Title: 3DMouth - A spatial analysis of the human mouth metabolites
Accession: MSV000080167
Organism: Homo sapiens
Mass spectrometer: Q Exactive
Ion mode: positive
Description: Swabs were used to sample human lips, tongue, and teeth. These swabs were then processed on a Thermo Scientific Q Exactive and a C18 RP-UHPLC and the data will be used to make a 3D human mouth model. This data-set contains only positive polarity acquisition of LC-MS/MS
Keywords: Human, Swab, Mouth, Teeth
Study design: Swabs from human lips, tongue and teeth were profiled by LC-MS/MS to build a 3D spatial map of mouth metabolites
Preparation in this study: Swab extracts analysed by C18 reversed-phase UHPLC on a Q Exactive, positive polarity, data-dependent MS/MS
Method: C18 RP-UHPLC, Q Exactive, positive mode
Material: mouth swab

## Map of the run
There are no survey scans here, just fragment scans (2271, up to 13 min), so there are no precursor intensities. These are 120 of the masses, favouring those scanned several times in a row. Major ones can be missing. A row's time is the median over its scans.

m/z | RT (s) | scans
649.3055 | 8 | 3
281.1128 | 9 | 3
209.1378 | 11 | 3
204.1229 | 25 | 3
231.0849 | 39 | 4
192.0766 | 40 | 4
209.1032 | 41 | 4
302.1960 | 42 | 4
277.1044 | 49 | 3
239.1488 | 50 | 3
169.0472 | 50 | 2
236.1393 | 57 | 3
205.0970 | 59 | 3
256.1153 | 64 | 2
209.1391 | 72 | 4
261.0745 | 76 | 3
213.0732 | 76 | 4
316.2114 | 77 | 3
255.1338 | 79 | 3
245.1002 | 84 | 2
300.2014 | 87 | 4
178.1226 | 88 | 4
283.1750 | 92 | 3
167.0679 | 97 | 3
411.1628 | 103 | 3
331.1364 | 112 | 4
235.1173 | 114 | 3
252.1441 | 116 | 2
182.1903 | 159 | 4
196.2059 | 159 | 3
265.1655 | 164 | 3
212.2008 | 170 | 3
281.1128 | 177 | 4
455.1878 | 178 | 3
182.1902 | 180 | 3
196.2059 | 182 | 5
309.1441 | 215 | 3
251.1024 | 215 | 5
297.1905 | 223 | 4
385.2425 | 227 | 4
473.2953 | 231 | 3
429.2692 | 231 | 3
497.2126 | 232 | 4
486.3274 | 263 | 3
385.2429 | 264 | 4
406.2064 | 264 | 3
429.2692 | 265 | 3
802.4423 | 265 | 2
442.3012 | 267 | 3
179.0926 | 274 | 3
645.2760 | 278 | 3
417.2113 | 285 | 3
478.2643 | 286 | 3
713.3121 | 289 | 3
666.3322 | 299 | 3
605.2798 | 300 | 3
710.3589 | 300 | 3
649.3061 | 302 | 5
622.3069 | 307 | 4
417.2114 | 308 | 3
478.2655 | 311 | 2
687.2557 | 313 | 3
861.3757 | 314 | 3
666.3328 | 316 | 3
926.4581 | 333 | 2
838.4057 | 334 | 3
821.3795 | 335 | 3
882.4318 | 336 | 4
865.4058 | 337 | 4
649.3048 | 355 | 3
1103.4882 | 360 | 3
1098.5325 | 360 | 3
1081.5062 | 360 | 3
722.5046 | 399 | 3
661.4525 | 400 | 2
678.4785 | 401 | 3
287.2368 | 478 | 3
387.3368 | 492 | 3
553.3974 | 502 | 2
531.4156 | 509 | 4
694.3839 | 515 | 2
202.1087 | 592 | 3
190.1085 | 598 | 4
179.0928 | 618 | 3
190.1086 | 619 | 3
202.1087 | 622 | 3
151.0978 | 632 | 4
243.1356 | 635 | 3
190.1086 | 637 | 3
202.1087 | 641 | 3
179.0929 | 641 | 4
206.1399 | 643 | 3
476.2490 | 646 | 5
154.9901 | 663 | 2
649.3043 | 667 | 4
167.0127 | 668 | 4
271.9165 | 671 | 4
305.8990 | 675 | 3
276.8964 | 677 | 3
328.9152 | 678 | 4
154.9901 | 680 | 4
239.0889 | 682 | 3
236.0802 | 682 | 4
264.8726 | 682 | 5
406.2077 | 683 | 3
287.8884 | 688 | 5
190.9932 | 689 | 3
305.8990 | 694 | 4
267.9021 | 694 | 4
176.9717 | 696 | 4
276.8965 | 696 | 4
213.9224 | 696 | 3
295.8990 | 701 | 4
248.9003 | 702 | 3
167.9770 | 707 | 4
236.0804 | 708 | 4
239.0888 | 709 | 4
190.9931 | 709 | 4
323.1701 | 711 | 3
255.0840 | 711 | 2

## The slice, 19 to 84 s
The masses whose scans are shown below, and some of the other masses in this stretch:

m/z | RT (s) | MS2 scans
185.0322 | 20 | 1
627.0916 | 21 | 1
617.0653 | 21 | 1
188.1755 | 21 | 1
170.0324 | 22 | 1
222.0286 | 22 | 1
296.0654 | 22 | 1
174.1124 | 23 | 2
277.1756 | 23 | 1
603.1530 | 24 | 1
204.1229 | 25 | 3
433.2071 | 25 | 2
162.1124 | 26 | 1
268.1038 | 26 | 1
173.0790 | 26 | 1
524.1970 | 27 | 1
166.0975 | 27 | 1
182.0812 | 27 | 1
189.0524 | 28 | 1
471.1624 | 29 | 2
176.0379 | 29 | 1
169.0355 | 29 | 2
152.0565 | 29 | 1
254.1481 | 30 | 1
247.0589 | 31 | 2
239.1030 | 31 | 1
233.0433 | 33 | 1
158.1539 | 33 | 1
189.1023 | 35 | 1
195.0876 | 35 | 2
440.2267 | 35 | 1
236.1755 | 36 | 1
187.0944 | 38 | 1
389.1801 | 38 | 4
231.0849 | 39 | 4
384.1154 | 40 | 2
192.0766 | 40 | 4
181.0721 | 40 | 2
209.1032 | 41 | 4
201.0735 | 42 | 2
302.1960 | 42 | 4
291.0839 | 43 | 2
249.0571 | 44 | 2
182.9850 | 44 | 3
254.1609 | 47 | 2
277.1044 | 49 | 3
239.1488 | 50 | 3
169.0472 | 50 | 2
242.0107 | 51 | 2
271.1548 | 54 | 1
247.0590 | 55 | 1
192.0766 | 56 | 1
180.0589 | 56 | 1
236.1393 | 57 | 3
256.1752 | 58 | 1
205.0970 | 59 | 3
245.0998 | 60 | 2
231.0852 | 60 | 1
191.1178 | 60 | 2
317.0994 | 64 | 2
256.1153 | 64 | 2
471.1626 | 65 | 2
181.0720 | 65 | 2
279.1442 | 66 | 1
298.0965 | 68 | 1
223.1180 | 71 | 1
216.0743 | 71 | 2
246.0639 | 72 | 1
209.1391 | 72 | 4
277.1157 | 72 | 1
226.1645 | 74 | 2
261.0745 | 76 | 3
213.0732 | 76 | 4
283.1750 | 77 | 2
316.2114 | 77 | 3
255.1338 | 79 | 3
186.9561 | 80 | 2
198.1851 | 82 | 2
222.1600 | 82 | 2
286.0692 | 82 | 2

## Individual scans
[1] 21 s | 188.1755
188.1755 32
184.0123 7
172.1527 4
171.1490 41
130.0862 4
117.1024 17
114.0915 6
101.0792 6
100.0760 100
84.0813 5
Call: Tentatively N1-Acetylspermidine, CC(=O)NCCCNCCCCN or a related isomer (C9H21N3O, [M+H]+). Confidence 0.53. Likely class: Carboximidic acids and derivatives.
Fragment ions: m/z 84.0813 C5H10N+ | m/z 100.0760 C5H10NO+ | m/z 114.0915 C6H12NO+ | m/z 117.1024 C5H13N2O+ | m/z 171.1490 C9H19N2O+ | m/z 188.1755 precursor
Chance of each structure for C9H21N3O [M+H]+: 19% N1-Acetylspermidine, CC(=O)NCCCNCCCCN | 81% none of these

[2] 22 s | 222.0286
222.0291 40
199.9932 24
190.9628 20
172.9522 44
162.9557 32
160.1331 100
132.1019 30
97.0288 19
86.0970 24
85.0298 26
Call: Neutral losses: C3H9N to 162.9557.

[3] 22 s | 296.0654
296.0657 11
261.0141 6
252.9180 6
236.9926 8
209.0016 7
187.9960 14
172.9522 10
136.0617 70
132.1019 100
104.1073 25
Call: Ion formula probably C8H20KNO6P+. This ion alone may not settle the call. Confidence 0.58.
Fragment ions: m/z 104.1073 C5H14NO+ | m/z 132.1019 C6H14NO2+ | m/z 236.9926 C5H11KO6P+ | m/z 296.0657 precursor

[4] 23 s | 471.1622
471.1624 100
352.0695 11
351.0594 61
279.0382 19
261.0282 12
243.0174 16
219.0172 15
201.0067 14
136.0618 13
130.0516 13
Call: Ion formula probably C20H32KO10+. This ion alone may not settle the call. Much of the strong signal is not assigned to this ion.

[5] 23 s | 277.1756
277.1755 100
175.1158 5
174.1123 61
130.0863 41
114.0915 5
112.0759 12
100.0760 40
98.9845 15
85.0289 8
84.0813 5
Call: C12H25N2O5+; most likely C12H24N2O5 as [M+H]+. No structure assigned. Confidence 0.90. Likely class: Oxazinanes.
Fragment ions: m/z 84.0813 C5H10N+ | m/z 85.0289 C4H5O2+ | m/z 100.0760 C5H10NO+ | m/z 112.0759 C6H10NO+ | m/z 114.0915 C6H12NO+ | m/z 130.0863 C6H12NO2+ | m/z 174.1123 C8H16NO3+ | m/z 277.1755 precursor
Chance of each structure for C12H24N2O5 [M+H]+: 15% [O-][N+]1(CCOCC[N+]2([O-])CCOCC2)CCOCC1 (in silico) | 4% 4-[2-(2-morpholin-4-yloxyethoxy)ethoxy]morpholine, C(CON1CCOCC1)OCCON1CCOCC1 | 81% none of these

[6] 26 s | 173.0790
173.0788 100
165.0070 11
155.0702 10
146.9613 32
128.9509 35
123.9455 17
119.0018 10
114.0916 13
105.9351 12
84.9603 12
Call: Likely inorganic or metal-containing ion. A better scan would help confirm this. Confidence 0.73.

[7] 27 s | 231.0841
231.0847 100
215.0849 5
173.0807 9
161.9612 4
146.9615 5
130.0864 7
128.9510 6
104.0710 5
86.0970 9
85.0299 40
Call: Ion formula probably C9H12N4NaO2+. This ion alone may not settle the call.

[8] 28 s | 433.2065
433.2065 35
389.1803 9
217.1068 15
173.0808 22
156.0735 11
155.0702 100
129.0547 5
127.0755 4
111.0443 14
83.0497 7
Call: [M+H]+ of C20H32O10; best candidate, uncertain: 1,4,7,14,17,20-hexaoxacyclohexacosane-8,13,21,26-tetrone, O=C1CCCCC(=O)OCCOCCOC(=O)CCCCC(=O)OCCOCCO1. Confidence 0.67. Likely class: Carboxylic acids and derivatives.
Fragment ions: m/z 83.0497 C5H7O+ | m/z 111.0443 C6H7O2+ | m/z 129.0547 C6H9O3+ | m/z 173.0808 C8H13O4+ | m/z 217.1068 C10H17O5+ | m/z 389.1803 C18H29O9+ | m/z 433.2065 precursor
Chance of each structure for C20H32O10 [M+H]+: 67% 1,4,7,14,17,20-hexaoxacyclohexacosane-8,13,21,26-tetrone, O=C1CCCCC(=O)OCCOCCOC(=O)CCCCC(=O)OCCOCCO1 | 33% none of these

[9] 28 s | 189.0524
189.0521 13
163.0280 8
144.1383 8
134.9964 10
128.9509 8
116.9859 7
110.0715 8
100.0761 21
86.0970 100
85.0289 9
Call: By mass alone: 100.0761 C5H10NO+, 85.0289 C4H5O2+.

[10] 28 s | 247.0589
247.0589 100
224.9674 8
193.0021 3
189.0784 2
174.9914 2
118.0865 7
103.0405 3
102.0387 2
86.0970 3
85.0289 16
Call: Ion formula probably C9H12KN4O2+. This ion alone may not settle the call.

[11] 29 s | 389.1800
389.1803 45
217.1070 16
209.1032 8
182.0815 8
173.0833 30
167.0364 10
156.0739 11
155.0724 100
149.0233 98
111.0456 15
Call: Ion formula probably C18H29O9+. A better scan would help confirm this. Much of the strong signal is not assigned to this ion.

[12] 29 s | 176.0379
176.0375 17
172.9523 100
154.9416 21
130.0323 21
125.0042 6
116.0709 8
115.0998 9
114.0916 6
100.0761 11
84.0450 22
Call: Composition C6H10NO3S+; not identified further. A better scan would help confirm this. Much of the strong signal is not assigned to this ion.

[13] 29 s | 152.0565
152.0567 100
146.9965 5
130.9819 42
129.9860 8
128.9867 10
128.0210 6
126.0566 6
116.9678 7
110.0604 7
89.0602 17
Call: Composition C5H6N5O+; not identified further.

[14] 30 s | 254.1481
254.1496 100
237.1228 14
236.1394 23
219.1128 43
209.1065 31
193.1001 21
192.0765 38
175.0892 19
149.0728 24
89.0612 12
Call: Ion formula probably C12H20N3O3+. This ion alone may not settle the call.

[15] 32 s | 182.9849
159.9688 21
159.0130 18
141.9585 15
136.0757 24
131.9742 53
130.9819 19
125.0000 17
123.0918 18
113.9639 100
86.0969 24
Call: Probably not a sample metabolite as such: iron adduct ion, FeC5H7N2O2+. Confidence 0.77.

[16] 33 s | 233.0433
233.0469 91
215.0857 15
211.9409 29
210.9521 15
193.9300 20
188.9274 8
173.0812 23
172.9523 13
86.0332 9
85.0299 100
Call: Likely inorganic or metal-containing ion. A better scan would help confirm this. Confidence 0.78.

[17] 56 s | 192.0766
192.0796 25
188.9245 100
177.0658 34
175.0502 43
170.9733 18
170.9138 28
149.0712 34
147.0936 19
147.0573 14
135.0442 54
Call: C9H10N3O2+; most likely C9H9N3O2 as [M+H]+. No structure assigned.

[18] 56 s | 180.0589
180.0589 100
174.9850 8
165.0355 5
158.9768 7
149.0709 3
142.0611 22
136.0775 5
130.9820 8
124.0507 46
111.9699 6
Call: Unassigned.

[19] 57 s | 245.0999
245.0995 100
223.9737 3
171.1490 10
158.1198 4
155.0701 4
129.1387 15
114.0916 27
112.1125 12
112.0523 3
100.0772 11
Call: Not annotated.

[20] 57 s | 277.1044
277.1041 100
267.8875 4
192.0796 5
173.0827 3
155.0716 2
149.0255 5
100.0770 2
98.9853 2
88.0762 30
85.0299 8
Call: Ion formula probably C10H22KO6+. This ion alone may not settle the call.

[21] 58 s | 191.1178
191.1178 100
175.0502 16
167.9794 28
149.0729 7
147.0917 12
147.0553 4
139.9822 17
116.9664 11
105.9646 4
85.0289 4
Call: Ion formula probably C11H15N2O+. A better scan would help confirm this.

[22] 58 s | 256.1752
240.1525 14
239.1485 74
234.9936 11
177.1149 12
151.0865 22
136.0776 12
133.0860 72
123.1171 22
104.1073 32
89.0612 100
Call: Composition C10H26NO6+; not identified further. This ion alone may not settle the call. Confidence 0.98.
Fragment ions: m/z 123.1171 C9H15+ | m/z 239.1485 C10H23O6+

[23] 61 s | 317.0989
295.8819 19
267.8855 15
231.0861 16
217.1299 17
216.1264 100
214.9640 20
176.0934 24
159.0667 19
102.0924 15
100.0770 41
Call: By mass alone: 102.0924 C5H12NO+.

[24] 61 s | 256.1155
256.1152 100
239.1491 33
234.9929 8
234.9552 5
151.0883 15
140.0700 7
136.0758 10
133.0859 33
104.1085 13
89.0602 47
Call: C10H19NNaO5+; most likely C10H19NO5 as [M+Na]+. No structure assigned. A better scan would help confirm this. Confidence 0.85.
Fragment ions: m/z 89.0602 C4H9O2+ | m/z 136.0758 C8H10NO+ | m/z 140.0700 C7H10NO2+ | m/z 256.1152 precursor

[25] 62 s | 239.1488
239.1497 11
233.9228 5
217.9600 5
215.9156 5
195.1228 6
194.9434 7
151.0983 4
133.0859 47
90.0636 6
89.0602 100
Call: [M+H]+ of C10H22O6, probably pentaethylene glycol, OCCOCCOCCOCCOCCO. Confidence 0.77.
Fragment ions: m/z 89.0602 C4H9O2+ (piece *CCOCCO) | m/z 195.1228 C8H19O5+ | m/z 239.1497 precursor
Chance of each structure for C10H22O6 [M+H]+: 77% pentaethylene glycol, OCCOCCOCCOCCOCCO | 23% none of these

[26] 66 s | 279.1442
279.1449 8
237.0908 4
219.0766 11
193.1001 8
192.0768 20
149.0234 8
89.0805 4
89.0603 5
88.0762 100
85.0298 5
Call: C13H19N4O3+; most likely C13H18N4O3 as [M+H]+. No structure assigned. Confidence 0.87.
Fragment ions: m/z 88.0762 C4H10NO+ | m/z 149.0234 C8H5O3+ | m/z 192.0768 C9H10N3O2+ | m/z 219.0766 C11H11N2O3+ | m/z 279.1449 precursor

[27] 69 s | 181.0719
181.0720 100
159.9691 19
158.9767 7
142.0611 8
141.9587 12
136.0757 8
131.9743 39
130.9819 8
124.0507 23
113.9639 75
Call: Composition C7H9N4O2+; not identified further. Much of the strong signal is not assigned to this ion.

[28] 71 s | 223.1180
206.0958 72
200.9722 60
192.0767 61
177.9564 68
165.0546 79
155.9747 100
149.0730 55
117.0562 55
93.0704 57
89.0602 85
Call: Composition C9H19O6+; not identified further. A better scan would help confirm this. Much of the strong signal is not assigned to this ion.

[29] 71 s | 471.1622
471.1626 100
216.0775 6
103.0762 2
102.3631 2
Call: [M+K]+ of C20H32O10; best candidate, uncertain: 1,4,7,14,17,20-hexaoxacyclohexacosane-8,13,21,26-tetrone, O=C1CCCCC(=O)OCCOCCOC(=O)CCCCC(=O)OCCOCCO1. This ion alone may not settle the call. Confidence 0.59.
Fragment ions: m/z 103.0762 C5H11O2+ | m/z 471.1626 precursor

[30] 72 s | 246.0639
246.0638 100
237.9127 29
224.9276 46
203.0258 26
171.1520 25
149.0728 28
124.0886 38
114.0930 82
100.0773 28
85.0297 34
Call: No annotation.

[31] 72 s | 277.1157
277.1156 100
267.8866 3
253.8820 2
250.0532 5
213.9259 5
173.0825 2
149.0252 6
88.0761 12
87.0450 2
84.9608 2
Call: Composition C12H18N2NaO4+; not identified further. This ion alone may not settle the call.

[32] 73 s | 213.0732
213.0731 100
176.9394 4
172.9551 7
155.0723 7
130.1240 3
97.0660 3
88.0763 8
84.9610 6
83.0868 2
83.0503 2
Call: Ion formula probably C8H14NaO5+. A better scan would help confirm this.

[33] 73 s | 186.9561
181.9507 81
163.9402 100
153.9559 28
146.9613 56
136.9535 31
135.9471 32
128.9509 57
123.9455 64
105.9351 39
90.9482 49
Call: Likely inorganic or metal-containing ion. Confidence 0.80.

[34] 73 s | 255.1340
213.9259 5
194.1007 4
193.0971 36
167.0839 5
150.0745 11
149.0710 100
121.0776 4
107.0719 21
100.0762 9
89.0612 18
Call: Ion formula probably C12H19N2O4+. The call may need more than this one scan. Confidence 0.58.
Fragment ions: m/z 100.0762 C5H10NO+ | m/z 149.0710 C8H9N2O+ | m/z 193.0971 C10H13N2O2+
Chance of each structure for C12H18N2O4 [M+H]+: 10% Cc1ccc(NC(=O)OCCOCCO)cc1N | 7% Cc1ccc(N)cc1NC(=O)OCCOCCO | 83% none of these

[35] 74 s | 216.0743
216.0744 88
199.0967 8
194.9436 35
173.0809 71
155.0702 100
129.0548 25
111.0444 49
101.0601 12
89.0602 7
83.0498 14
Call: Composition C9H11N3NaO2+; not identified further. This ion alone may not settle the call.

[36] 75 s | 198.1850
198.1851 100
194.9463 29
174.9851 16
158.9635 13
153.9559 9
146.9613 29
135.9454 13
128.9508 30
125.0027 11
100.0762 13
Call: Ion formula probably C12H24NO+. A better scan would help confirm this. Much of the strong signal is not assigned to this ion.

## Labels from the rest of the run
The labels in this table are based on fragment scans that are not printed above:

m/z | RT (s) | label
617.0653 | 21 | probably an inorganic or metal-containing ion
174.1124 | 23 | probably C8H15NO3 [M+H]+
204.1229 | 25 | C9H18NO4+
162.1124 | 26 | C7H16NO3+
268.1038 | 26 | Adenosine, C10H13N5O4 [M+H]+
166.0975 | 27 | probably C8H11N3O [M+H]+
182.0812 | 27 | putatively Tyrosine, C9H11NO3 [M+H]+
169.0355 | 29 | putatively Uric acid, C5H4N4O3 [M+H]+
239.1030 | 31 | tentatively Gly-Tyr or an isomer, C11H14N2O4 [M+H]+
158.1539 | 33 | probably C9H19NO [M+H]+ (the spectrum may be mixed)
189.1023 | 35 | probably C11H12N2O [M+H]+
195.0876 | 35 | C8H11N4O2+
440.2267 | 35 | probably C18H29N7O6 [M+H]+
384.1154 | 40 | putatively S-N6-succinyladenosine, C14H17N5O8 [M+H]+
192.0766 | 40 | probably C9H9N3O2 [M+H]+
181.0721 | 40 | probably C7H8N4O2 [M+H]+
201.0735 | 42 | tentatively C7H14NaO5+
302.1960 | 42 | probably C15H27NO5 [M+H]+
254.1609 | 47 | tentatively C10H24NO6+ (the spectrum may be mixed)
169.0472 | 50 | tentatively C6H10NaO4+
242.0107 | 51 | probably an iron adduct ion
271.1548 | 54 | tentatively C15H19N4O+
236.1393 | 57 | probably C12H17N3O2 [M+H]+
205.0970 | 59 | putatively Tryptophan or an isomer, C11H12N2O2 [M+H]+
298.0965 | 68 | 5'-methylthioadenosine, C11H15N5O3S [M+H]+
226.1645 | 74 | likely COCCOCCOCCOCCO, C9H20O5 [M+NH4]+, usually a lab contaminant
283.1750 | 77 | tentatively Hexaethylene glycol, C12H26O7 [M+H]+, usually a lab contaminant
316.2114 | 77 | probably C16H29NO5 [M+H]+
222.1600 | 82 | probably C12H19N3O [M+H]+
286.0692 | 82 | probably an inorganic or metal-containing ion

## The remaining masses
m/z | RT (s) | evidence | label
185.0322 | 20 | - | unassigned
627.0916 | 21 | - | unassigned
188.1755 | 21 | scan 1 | tentatively N1-Acetylspermidine or an isomer, C9H21N3O [M+H]+
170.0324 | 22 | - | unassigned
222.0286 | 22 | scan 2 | unassigned
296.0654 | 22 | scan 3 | tentatively C8H20KNO6P+
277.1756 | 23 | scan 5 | probably C12H24N2O5 [M+H]+
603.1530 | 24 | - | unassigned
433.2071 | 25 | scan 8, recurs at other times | tentatively 1,4,7,14,17,20-hexaoxacyclohexacosane-8,13,21,26-tetrone, C20H32O10 [M+H]+, usually a lab contaminant (perhaps background, or a peak's tail)
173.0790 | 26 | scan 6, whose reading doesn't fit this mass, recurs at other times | unassigned (perhaps background, or a peak's tail)
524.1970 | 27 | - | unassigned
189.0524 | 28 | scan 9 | unassigned
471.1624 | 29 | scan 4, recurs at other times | tentatively C20H32KO10+ (the spectrum may be mixed) (perhaps background, or a peak's tail)
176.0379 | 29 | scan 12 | probably C6H10NO3S+ (the spectrum may be mixed)
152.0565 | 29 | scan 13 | probably C5H6N5O+
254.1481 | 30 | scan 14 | tentatively C12H20N3O3+
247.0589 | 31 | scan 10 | tentatively C9H12KN4O2+
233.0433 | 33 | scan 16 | probably an inorganic or metal-containing ion
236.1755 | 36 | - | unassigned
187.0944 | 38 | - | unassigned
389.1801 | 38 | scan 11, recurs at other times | tentatively C18H29O9+ (the spectrum may be mixed) (perhaps background, or a peak's tail)
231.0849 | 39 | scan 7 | tentatively C9H12N4NaO2+
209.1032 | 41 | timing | probably [M+NH4]+ of the molecule that gives 192.0766 (C9H9N3O2)
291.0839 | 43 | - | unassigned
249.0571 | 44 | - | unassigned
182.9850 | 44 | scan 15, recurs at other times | probably an iron adduct ion (perhaps background, or a peak's tail)
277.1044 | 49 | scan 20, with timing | probably [M+K]+ of the molecule that gives 239.1488 (likely pentaethylene glycol), usually a lab contaminant
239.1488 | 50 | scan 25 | likely pentaethylene glycol, C10H22O6 [M+H]+, usually a lab contaminant
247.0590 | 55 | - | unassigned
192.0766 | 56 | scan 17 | probably C9H9N3O2 [M+H]+
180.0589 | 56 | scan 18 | unassigned
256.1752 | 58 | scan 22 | probably C10H26NO6+
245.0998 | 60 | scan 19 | unassigned
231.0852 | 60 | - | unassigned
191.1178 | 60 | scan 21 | tentatively C11H15N2O+
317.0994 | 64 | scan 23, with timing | probably [M+K]+ of the molecule that gives 279.1442 (C13H18N4O3)
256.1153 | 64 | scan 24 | probably C10H19NO5 [M+Na]+
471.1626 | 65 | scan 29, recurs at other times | tentatively 1,4,7,14,17,20-hexaoxacyclohexacosane-8,13,21,26-tetrone, C20H32O10 [M+K]+, usually a lab contaminant (perhaps background, or a peak's tail)
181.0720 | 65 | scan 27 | probably C7H9N4O2+ (the spectrum may be mixed)
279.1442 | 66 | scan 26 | probably C13H18N4O3 [M+H]+
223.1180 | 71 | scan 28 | probably C9H19O6+ (the spectrum may be mixed)
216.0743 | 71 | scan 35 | probably C9H11N3NaO2+
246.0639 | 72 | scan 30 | unassigned
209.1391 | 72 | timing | probably [M+H]+ of the molecule that gives 226.1645 (likely COCCOCCOCCOCCO), usually a lab contaminant
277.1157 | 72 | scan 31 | probably C12H18N2NaO4+
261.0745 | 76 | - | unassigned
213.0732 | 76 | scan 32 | tentatively C8H14NaO5+
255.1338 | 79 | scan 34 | tentatively C12H19N2O4+
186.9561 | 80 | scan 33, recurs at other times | probably an inorganic or metal-containing ion (perhaps background, or a peak's tail)
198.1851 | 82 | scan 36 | tentatively C12H24NO+ (the spectrum may be mixed)

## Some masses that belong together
- At 40 s, 2 masses probably come from one molecule, C9H9N3O2: 192.0766 [M+H]+ and 209.1032 [M+NH4]+.
- At 50 s, 2 masses probably come from one molecule, likely pentaethylene glycol (C10H22O6), usually a lab contaminant: 239.1488 [M+H]+ and 277.1044 [M+K]+.
- At 66 s, 2 masses probably come from one molecule, C13H18N4O3: 279.1442 [M+H]+ and 317.0994 [M+K]+.
- At 74 s, 2 masses probably come from one molecule, likely COCCOCCOCCOCCO (C9H20O5), usually a lab contaminant: 226.1645 [M+NH4]+ and 209.1391 [M+H]+.